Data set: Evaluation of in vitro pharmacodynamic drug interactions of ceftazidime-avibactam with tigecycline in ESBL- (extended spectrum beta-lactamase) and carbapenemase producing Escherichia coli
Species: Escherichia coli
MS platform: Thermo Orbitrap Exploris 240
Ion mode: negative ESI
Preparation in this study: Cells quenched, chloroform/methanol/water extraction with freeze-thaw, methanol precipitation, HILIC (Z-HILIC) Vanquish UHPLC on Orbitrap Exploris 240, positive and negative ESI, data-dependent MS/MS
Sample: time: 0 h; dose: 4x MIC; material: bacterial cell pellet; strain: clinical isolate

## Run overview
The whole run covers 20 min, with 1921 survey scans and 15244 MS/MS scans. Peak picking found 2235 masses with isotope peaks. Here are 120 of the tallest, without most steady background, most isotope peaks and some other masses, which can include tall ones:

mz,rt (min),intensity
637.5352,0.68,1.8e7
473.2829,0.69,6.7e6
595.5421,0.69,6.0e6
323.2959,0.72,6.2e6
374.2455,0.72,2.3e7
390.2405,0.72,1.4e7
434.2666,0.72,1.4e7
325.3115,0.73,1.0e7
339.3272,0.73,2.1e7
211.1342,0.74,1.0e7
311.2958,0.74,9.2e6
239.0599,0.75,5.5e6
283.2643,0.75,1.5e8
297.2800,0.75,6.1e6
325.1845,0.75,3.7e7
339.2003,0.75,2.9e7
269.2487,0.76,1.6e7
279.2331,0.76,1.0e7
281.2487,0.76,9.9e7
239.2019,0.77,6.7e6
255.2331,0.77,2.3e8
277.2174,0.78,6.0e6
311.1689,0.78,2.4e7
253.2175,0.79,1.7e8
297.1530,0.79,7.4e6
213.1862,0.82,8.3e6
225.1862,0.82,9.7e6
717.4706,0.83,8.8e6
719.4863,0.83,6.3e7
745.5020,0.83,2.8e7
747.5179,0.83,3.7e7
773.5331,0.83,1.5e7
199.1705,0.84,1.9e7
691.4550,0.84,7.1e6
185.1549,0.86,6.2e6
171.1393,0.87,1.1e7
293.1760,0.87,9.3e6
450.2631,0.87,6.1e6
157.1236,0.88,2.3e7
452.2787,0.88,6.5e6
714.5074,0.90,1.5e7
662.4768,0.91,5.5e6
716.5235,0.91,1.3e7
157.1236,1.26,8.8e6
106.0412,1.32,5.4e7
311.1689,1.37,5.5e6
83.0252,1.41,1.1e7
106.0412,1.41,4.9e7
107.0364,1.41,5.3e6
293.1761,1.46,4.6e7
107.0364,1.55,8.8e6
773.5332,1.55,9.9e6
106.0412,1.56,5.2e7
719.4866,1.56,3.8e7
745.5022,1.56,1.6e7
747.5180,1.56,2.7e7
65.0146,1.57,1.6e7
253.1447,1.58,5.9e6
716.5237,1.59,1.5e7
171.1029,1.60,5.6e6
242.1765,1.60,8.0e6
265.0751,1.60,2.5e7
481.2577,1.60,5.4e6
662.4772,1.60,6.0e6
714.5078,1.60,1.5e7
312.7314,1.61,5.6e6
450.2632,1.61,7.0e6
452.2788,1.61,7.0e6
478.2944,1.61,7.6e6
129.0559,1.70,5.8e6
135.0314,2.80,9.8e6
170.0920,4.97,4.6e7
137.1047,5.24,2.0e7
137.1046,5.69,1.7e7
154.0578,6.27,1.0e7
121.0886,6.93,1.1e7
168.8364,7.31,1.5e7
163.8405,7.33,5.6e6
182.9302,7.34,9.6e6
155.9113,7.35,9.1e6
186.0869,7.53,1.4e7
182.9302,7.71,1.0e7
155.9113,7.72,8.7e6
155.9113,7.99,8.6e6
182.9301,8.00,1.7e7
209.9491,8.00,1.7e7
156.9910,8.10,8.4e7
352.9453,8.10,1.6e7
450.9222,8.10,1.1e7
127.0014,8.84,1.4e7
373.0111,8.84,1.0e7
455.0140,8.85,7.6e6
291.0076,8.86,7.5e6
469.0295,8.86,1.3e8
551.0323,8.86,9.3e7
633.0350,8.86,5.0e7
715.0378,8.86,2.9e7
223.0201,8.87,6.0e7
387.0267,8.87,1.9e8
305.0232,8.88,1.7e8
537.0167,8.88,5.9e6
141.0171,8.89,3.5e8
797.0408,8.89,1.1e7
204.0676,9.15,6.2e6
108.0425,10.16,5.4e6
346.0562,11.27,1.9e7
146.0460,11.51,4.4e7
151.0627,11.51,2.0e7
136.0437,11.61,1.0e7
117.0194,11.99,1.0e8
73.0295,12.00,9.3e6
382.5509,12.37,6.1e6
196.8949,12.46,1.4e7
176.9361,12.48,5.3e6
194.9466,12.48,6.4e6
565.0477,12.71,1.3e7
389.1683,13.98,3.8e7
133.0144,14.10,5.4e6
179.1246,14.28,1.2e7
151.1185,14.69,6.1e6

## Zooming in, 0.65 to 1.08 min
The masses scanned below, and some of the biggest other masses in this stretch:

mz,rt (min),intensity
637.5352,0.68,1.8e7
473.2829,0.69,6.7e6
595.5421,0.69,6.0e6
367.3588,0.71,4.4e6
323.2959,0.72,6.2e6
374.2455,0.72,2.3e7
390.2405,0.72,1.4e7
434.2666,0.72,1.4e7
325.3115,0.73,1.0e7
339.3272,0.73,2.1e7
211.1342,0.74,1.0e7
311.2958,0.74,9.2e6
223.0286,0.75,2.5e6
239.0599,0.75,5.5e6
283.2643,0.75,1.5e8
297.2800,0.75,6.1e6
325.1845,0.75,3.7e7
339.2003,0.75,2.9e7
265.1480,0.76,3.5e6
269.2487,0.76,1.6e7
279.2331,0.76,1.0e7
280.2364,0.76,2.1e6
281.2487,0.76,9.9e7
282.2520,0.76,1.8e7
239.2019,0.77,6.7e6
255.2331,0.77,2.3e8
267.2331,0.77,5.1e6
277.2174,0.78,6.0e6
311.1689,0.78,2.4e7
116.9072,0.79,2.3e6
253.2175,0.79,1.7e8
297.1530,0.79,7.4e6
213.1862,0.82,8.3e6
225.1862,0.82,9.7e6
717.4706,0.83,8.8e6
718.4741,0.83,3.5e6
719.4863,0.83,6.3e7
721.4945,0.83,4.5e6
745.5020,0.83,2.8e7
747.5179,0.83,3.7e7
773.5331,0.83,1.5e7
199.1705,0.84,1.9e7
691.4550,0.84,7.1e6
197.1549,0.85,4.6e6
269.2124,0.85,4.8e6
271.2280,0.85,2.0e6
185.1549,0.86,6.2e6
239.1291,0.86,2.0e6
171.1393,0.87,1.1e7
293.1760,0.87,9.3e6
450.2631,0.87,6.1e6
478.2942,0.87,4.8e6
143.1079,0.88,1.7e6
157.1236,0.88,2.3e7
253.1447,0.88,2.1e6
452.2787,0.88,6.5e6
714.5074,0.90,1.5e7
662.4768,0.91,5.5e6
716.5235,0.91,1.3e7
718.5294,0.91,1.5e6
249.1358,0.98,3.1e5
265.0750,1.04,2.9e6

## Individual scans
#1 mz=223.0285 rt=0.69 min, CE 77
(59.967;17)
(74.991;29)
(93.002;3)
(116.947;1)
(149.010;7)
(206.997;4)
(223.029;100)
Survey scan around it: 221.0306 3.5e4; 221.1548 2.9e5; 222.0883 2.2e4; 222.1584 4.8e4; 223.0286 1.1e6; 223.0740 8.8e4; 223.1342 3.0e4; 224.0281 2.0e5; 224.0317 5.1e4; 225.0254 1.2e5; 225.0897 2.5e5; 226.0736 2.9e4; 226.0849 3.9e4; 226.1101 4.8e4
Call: Precursor ion composition C7H11O6S-; no structure assigned.
Assigned peaks: m/z 223.029 C7H11O6S- precursor | m/z 206.997 C6H7O6S- (loss of CH4) | m/z 149.010 C4H5O6- (loss of C3H6S) | m/z 93.002 C2H5O2S- | m/z 74.991 C2H3OS-

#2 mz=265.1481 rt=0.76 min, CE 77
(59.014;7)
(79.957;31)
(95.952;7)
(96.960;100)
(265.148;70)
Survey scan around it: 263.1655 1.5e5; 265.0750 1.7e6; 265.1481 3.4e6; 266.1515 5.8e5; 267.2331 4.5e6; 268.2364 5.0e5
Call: Dodecyl sulfate, CCCCCCCCCCCCOS(=O)(=O)O or a close isomer (C12H26O4S, [M-H]-). Likely class: Organic sulfuric acids and derivatives.
Assigned peaks: m/z 265.148 C12H25O4S- precursor | m/z 96.960 HO4S- | m/z 59.014 C2H3O2-

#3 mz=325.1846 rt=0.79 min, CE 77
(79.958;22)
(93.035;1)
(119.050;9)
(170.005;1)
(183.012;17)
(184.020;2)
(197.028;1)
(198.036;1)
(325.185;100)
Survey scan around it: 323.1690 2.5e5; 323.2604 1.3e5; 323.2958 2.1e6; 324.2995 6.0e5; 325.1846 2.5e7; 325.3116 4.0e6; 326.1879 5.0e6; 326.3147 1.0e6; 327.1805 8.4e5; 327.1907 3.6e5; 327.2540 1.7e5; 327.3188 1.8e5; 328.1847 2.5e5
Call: Likely formula C18H30O3S ([M-H]-, ion C18H29O3S-). Likely class: Benzene and substituted derivatives.
Assigned peaks: m/z 325.185 C18H29O3S- precursor | m/z 197.028 C9H9O3S- | m/z 183.012 C8H7O3S- | m/z 119.050 C8H7O- | m/z 93.035 C6H5O-
Chance of each structure for C18H30O3S [M-H]-: 4-dodecan-3-ylbenzenesulfonic acid, CCCCCCCCCC(CC)c1ccc(S(=O)(=O)O)cc1 0.14 | 2-dodecan-3-ylbenzenesulfonic acid, CCCCCCCCCC(CC)c1ccccc1S(=O)(=O)O 0.05 | 4-dodecan-2-ylbenzenesulfonic acid, CCCCCCCCCCC(C)c1ccc(S(=O)(=O)O)cc1 0.05 | none of these 0.76

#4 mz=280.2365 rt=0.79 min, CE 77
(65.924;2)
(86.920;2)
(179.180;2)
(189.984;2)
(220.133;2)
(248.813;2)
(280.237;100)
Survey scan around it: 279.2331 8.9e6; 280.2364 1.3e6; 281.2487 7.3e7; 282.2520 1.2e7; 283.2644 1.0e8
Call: Best ion formula, uncertain: C18H31O2-. The selected precursor is its M+1 isotope peak.

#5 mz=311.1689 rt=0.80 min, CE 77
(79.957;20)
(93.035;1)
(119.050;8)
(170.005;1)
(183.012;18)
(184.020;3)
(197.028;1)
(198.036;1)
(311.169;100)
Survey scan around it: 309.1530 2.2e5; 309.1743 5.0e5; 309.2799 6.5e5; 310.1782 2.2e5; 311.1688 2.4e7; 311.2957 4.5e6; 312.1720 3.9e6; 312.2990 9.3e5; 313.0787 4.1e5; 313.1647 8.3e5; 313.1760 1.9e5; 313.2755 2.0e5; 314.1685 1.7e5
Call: Likely formula C17H28O3S ([M-H]-, ion C17H27O3S-). Likely class: Benzene and substituted derivatives.
Assigned peaks: m/z 311.169 C17H27O3S- precursor | m/z 184.020 C8H8O3S-• | m/z 183.012 C8H7O3S- | m/z 119.050 C8H7O- | m/z 93.035 C6H5O-
Chance of each structure for C17H28O3S [M-H]-: 4-undecan-3-ylbenzenesulfonic acid, CCCCCCCCC(CC)c1ccc(S(=O)(=O)O)cc1 0.14 | 4-undecan-2-ylbenzenesulfonic acid, CCCCCCCCCC(C)c1ccc(S(=O)(=O)O)cc1 0.08 | none of these 0.78

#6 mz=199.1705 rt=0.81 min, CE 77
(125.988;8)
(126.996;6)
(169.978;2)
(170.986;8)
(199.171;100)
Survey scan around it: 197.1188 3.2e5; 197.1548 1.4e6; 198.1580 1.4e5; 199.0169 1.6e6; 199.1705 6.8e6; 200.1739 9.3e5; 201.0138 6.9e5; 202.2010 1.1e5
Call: Composition C12H23O2-; not identified further.

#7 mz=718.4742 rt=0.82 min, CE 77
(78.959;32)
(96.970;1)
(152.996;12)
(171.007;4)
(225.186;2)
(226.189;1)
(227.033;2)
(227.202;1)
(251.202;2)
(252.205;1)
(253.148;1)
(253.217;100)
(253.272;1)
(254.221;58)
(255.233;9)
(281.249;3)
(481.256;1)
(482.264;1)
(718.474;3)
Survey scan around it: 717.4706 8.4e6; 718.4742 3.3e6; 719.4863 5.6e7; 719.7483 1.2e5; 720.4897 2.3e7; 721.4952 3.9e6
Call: Best ion formula, uncertain: C38H70O10P-.

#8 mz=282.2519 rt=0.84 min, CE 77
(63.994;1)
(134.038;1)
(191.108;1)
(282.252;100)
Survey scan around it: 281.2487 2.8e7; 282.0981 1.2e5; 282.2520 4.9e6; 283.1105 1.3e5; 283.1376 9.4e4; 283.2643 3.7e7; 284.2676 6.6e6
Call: Composition C18H33O2-; not identified further. The selected precursor is its M+1 isotope peak.

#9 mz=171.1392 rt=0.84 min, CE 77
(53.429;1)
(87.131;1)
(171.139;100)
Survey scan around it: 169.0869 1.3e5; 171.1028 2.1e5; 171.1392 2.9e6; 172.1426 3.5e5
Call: Composition C10H19O2-; not identified further. A better scan would help confirm this.

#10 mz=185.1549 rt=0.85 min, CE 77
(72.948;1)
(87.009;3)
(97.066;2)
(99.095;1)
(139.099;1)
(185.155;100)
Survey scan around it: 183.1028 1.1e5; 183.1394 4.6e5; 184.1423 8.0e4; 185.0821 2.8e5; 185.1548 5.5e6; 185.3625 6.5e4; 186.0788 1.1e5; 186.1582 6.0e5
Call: Likely formula C11H22O2 ([M-H]-, ion C11H21O2-).

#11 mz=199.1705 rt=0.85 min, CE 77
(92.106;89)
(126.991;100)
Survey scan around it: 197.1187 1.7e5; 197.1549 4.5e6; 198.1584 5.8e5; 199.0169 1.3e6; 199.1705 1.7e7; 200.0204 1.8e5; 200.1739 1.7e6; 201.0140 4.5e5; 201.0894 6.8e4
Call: Composition C12H23O2-; not identified further. A better scan would help confirm this. Much of the strong signal is not assigned to this ion.

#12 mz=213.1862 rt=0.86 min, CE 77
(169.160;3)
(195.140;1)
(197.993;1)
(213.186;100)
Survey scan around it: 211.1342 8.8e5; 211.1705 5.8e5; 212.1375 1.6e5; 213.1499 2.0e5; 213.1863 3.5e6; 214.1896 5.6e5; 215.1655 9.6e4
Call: Likely formula C13H26O2 ([M-H]-, ion C13H25O2-).
Assigned peaks: m/z 213.186 C13H25O2- precursor | m/z 169.160 C11H21O- (loss of C2H4O)

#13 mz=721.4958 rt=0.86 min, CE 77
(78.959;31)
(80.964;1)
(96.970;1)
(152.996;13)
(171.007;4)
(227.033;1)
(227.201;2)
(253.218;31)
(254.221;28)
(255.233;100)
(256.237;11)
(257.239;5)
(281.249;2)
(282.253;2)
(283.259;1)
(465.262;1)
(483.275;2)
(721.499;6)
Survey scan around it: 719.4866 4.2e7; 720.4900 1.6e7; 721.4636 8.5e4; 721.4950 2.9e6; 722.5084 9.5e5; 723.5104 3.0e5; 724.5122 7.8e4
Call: Best ion formula, uncertain: C38H72O10P-.

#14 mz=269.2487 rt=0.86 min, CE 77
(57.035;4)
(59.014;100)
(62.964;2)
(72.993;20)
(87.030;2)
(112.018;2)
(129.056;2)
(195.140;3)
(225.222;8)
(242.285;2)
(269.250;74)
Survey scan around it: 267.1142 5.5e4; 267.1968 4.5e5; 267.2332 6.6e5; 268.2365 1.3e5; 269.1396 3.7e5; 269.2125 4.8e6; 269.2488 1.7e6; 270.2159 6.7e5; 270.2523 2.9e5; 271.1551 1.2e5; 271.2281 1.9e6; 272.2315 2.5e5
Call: Composition C17H33O2-; not identified further. May be an in-source fragment.
Assigned peaks: m/z 269.250 C17H33O2- precursor | m/z 225.222 C15H29O- (loss of C2H4O) | m/z 59.014 C2H3O2- | m/z 57.035 C3H5O-

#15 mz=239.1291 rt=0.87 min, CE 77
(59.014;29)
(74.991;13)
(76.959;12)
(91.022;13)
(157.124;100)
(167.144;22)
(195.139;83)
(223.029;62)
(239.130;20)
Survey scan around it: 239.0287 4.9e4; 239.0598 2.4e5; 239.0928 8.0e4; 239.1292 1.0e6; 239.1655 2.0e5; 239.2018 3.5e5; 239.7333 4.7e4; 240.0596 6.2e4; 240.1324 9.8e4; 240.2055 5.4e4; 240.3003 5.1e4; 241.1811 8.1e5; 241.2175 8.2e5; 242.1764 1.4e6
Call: Likely formula C13H20O4 ([M-H]-, ion C13H19O4-).
Assigned peaks: m/z 239.130 C13H19O4- precursor | m/z 195.139 C12H19O2- (loss of CO2) | m/z 167.144 C11H19O- (loss of C2O3) | m/z 157.124 C9H17O2- (loss of C4H2O2) | m/z 59.014 C2H3O2-
Chance of each structure for C13H20O4 [M-H]-: 3-(1-hydroxynonylidene)oxolane-2,4-dione, CCCCCCCCC(O)=C1C(=O)COC1=O 0.10 | 3-nonanoyloxolane-2,5-dione, CCCCCCCCC(=O)C1CC(=O)OC1=O 0.08 | 2-heptyl-4-methyl-5-oxo-2H-furan-3-carboxylic acid, CCCCCCCC1OC(=O)C(C)=C1C(=O)O 0.03 | none of these 0.79

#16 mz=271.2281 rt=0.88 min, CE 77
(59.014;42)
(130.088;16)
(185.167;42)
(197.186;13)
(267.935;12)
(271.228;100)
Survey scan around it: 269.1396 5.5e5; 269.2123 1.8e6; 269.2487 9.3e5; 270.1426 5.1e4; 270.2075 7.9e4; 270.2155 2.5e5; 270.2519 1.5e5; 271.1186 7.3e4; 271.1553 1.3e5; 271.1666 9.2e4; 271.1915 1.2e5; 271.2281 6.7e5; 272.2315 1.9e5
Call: Tentatively 3-Hydroxyhexadecanoic acid, CCCCCCCCCCCCCC(O)CC(=O)O or a related isomer (C16H32O3, [M-H]-).

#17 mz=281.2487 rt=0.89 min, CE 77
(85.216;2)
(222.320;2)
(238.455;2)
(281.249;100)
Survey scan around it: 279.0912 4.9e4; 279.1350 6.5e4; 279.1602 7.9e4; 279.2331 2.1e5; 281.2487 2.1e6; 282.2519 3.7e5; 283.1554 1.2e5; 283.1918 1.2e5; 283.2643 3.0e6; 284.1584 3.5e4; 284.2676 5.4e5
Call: Composition C18H33O2-; not identified further. A better scan would help confirm this.

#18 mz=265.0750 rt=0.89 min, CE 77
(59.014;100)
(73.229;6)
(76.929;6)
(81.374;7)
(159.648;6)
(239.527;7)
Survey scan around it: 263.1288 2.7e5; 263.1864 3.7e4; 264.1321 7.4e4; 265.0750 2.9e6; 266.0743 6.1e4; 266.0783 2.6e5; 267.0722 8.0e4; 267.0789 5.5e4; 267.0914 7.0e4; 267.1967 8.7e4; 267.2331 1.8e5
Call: Best ion formula, uncertain: C10H17O6S-. A better scan would help confirm this.
Assigned peaks: m/z 59.014 C2H3O2-

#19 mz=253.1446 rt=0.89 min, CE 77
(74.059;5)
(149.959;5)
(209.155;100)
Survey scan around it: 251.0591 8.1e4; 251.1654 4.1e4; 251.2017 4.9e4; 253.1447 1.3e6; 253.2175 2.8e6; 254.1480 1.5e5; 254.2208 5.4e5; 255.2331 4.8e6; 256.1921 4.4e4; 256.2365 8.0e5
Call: Likely formula C14H22O4 ([M-H]-, ion C14H21O4-). The spectrum may be mixed.
Assigned peaks: m/z 209.155 C13H21O2- (loss of CO2)
Chance of each structure for C14H22O4 [M-H]-: C=C1C(=O)OC(CCCCCCCC)C1C(=O)O 0.36 | 4-methyl-2-octyl-5-oxo-2H-furan-3-carboxylic acid, CCCCCCCCC1OC(=O)C(C)=C1C(=O)O 0.03 | none of these 0.61

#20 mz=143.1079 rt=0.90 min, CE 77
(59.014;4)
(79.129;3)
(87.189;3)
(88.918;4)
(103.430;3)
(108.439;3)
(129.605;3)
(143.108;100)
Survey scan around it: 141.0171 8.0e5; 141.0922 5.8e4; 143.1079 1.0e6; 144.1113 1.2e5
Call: Composition C8H15O2-; not identified further. A better scan would help confirm this.

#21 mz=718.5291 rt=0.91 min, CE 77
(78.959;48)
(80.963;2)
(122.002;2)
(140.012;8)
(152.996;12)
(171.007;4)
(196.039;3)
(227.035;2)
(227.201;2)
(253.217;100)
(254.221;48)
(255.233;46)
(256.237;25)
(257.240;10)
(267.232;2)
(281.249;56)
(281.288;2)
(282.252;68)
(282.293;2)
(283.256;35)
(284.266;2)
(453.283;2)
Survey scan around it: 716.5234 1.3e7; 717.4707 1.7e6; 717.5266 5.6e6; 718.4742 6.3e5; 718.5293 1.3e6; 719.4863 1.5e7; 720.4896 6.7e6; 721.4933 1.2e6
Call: A weak lead: PE 34:1, C39H76NO8P, [M-H]-. The selected precursor is its M+2 isotope peak.

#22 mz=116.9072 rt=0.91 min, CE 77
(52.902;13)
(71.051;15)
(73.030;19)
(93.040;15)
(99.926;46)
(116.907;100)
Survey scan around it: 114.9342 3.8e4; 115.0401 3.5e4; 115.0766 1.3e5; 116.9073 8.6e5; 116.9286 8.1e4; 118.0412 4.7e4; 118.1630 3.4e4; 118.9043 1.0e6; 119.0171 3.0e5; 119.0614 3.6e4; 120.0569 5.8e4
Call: Composition CCl3-; not identified further. A better scan would help confirm this.

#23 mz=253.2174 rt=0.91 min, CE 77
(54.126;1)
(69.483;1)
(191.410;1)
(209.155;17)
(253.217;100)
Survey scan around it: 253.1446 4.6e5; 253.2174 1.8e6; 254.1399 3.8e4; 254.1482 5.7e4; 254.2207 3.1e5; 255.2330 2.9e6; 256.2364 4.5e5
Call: Likely formula C16H30O2 ([M-H]-, ion C16H29O2-). A better scan would help confirm this.
Assigned peaks: m/z 253.217 C16H29O2- precursor | m/z 209.155 C13H21O2- (loss of C3H8)

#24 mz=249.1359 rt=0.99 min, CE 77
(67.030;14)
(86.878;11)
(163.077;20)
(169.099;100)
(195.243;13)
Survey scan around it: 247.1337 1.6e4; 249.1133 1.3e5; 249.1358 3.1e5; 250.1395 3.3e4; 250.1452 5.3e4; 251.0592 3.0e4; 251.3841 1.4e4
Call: Likely formula C12H18N4O2 ([M-H]-, ion C12H17N4O2-).
Assigned peaks: m/z 169.099 C8H13N2O2- (loss of C4H4N2) | m/z 163.077 C10H11O2- (loss of C2H6N4) | m/z 67.030 C3H3N2-
Chance of each structure for C12H18N4O2 [M-H]-: Cyclo(histidyl-leucyl), CC(C)CC1NC(=O)C(Cc2cnc[nH]2)NC1=O 0.48 | none of these 0.52

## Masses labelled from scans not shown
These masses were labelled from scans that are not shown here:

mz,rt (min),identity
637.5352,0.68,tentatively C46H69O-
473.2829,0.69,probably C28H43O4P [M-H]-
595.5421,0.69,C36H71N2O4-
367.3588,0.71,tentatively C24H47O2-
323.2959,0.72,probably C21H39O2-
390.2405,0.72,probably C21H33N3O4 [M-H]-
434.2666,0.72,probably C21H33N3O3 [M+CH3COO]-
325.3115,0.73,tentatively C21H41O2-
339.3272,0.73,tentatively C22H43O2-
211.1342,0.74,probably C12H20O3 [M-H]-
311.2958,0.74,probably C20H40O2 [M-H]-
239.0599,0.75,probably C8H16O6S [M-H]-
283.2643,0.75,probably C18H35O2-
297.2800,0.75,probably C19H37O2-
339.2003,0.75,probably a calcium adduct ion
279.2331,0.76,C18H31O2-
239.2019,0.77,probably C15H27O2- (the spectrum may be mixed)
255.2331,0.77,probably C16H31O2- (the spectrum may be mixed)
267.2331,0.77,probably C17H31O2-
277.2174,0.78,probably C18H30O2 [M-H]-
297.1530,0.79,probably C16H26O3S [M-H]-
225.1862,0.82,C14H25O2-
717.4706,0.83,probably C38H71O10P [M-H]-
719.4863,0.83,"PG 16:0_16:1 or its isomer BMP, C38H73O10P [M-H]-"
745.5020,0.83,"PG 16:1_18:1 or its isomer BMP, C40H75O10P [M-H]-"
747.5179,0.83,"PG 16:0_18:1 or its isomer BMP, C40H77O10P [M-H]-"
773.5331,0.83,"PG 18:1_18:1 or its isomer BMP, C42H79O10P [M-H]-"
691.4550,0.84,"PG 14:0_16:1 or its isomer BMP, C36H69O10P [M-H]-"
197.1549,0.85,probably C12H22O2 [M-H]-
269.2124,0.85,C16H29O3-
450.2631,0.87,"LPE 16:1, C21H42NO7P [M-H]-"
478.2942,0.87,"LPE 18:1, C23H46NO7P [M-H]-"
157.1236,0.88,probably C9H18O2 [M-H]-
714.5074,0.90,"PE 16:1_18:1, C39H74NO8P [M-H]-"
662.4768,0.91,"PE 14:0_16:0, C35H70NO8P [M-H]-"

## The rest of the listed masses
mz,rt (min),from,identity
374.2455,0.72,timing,probably [M-H]- of the molecule that gives 434.2666 (C21H33N3O3)
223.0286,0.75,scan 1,C7H11O6S-
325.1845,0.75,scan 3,probably C18H30O3S [M-H]-
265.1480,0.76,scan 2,"Dodecyl sulfate or an isomer, C12H26O4S [M-H]-, usually a lab contaminant"
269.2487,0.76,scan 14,C17H33O2-
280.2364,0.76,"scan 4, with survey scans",probably an isotope peak of 279.2331
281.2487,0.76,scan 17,probably C18H33O2-
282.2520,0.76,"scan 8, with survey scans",probably an isotope peak of 281.2487
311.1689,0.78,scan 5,probably C17H28O3S [M-H]-
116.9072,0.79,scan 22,probably CCl3-
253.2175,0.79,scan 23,probably C16H30O2 [M-H]-
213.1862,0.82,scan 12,probably C13H26O2 [M-H]-
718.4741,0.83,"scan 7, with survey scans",probably an isotope peak of 717.4706
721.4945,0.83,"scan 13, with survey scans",probably an isotope peak of 719.4863
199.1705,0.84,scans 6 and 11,probably C12H23O2-
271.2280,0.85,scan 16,"tentatively 3-Hydroxyhexadecanoic acid or an isomer, C16H32O3 [M-H]-"
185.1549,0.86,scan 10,probably C11H22O2 [M-H]-
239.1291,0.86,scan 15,probably C13H20O4 [M-H]-
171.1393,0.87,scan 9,probably C10H19O2-
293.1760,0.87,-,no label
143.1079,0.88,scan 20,probably C8H15O2-
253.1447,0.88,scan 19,probably C14H22O4 [M-H]- (the spectrum may be mixed)
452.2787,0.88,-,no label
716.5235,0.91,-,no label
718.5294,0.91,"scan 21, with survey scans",probably an isotope peak of 716.5235
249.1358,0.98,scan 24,probably C12H18N4O2 [M-H]-
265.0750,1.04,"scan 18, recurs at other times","tentatively C10H17O6S- (perhaps background, or a peak's tail)"

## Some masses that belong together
- At 0.72 min, 2 masses probably come from one molecule, C21H33N3O3: 434.2666 [M+CH3COO]- and 374.2455 [M-H]-.